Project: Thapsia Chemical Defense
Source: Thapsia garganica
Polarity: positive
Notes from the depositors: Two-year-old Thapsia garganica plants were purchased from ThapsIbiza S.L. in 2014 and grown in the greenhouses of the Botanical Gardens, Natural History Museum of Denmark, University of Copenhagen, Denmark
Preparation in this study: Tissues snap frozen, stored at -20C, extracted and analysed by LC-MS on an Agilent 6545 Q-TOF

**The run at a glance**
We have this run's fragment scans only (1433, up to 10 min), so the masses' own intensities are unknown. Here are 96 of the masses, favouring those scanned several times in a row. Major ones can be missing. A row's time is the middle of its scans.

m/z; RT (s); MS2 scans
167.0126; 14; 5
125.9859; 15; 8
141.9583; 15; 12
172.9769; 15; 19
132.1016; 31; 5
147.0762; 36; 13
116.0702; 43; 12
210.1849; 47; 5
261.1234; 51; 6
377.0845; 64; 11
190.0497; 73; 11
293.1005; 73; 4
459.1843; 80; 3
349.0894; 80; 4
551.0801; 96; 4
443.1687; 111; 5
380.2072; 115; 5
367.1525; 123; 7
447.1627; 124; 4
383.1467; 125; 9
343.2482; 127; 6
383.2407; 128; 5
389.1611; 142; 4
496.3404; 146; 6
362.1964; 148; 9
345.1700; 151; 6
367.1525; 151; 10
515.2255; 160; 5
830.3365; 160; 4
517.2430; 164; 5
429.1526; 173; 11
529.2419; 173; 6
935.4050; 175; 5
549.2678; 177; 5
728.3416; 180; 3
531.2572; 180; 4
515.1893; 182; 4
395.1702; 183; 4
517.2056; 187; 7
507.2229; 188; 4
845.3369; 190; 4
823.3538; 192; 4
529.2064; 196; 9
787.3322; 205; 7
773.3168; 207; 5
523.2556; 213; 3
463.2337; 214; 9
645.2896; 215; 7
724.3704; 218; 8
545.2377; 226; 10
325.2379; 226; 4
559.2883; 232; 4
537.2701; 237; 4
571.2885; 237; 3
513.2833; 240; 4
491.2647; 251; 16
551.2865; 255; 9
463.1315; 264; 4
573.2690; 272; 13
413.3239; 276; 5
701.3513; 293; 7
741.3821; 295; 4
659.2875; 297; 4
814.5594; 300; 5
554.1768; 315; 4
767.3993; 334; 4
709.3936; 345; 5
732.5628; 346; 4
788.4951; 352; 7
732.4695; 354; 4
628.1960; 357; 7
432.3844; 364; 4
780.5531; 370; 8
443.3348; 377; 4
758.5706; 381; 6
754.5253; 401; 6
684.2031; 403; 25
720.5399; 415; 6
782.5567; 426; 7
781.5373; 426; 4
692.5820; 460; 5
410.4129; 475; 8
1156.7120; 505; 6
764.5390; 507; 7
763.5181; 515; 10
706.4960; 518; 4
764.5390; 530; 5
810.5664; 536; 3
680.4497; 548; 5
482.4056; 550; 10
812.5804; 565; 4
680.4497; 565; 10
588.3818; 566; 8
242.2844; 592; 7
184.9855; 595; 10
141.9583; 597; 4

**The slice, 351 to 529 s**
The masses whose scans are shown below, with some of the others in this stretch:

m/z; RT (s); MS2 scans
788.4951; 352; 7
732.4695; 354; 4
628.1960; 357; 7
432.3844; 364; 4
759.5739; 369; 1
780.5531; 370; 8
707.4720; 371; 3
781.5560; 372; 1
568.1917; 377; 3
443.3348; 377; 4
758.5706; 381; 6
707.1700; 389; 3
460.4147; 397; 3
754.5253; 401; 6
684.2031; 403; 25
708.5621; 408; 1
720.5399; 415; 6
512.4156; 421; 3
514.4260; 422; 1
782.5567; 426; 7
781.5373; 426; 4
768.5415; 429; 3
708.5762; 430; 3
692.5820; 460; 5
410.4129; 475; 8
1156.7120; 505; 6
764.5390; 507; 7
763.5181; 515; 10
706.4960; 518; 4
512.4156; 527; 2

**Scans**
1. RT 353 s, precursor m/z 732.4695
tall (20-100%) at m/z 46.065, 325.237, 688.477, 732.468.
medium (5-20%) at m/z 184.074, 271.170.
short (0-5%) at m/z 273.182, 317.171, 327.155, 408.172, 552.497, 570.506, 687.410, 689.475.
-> Precursor loses CO2 to 688.477. By mass alone: 46.065 C2H8N+.

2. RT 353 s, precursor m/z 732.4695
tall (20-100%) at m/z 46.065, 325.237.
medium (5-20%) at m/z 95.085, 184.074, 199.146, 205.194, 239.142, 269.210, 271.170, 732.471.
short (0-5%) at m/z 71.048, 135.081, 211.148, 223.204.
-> By mass alone: 95.085 C7H11+, 46.065 C2H8N+.

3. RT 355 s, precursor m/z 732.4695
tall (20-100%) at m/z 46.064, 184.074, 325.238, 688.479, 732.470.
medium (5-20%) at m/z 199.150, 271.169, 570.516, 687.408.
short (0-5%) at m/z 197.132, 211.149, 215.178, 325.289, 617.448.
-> Precursor loses CO2 to 688.479. By mass alone: 46.064 C2H8N+.

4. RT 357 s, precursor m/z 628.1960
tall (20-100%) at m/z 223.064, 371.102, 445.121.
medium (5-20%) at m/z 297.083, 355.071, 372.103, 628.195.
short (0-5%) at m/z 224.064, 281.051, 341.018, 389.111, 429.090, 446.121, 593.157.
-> Reads as siloxane background ion. (p = 0.95)

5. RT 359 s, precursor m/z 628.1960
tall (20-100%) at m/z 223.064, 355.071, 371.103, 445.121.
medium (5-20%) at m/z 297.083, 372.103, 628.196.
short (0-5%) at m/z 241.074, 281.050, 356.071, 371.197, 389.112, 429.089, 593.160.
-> Reads as siloxane background ion. (p = 0.95)

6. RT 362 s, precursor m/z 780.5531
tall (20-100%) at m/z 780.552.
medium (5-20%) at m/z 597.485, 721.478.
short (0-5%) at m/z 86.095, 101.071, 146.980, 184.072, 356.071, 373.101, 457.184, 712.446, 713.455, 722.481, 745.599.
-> Precursor loses C3H9N to 721.478. Probably PC 34:2, C42H80NO8P, as [M+Na]+. (p = 0.71)

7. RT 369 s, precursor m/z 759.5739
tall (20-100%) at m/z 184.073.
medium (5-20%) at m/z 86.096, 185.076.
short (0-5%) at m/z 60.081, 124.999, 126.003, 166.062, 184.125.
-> Tentatively the lipid PC 34:2 (C42H80NO8P, [M+H]+). What was isolated is the M+1 isotope of that ion. (p = 0.50)

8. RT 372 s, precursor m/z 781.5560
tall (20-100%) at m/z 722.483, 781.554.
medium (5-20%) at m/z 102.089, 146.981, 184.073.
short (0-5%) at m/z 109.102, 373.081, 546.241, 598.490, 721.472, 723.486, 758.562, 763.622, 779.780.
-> Precursor loses C3H9N to 722.483. Probably PC 36:5, C44H78NO8P, as [M+H]+. What was isolated is the M+1 isotope of that ion. (p = 0.75)

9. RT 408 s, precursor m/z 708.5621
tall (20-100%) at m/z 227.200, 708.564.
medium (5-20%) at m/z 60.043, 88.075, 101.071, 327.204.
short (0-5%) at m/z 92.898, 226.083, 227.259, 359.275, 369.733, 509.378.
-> By mass alone: 101.071 C4H9N2O+, 88.075 C4H10NO+.

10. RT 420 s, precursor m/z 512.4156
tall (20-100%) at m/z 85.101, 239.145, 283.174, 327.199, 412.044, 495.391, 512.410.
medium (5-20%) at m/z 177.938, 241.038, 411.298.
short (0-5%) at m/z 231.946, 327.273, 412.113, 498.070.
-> Fragments: 495.391 C26H55O8+, 327.199 C14H31O8+, 283.174 C12H27O7+, 85.101 C6H13+. [M+NH4]+ of C26H54O8; a weak lead is Dodecylheptaglycol, CCCCCCCCCCCCOCCOCCOCCOCCOCCOCCOCCO or something close to it. (p = 0.60)

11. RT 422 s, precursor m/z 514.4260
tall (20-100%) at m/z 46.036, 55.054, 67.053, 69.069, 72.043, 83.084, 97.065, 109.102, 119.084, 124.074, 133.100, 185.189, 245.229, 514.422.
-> Tentative composition C33H56NO3+. (p = 0.55)

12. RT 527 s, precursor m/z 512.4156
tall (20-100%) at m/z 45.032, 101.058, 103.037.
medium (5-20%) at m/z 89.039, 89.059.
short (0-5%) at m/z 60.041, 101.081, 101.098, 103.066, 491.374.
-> Tentative composition C26H58NO8+. A better scan would help confirm this.

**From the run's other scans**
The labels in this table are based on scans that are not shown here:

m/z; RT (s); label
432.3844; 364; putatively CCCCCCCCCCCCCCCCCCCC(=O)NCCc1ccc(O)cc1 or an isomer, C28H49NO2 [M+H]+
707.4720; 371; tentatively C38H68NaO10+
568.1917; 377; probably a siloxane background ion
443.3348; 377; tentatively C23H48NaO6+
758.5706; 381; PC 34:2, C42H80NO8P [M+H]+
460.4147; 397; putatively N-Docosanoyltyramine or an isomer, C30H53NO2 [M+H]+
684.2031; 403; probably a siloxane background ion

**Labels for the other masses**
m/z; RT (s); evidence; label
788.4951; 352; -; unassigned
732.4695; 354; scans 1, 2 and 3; unassigned
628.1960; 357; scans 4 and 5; probably a siloxane background ion
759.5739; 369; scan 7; perhaps an isotope peak of C42H81NO8P+
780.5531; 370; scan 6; likely PC 34:2, C42H80NO8P [M+Na]+
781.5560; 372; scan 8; perhaps an isotope peak of C44H79NO8P+
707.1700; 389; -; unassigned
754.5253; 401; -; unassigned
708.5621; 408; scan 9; unassigned
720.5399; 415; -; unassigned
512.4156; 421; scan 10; tentatively Dodecylheptaglycol or an isomer, C26H54O8 [M+NH4]+, usually a lab contaminant
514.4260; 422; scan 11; tentatively C33H56NO3+
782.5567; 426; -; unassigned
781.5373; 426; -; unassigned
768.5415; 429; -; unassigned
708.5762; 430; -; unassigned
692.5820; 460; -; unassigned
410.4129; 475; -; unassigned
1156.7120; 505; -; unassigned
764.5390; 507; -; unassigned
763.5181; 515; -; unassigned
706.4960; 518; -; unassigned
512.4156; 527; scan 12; tentatively C26H58NO8+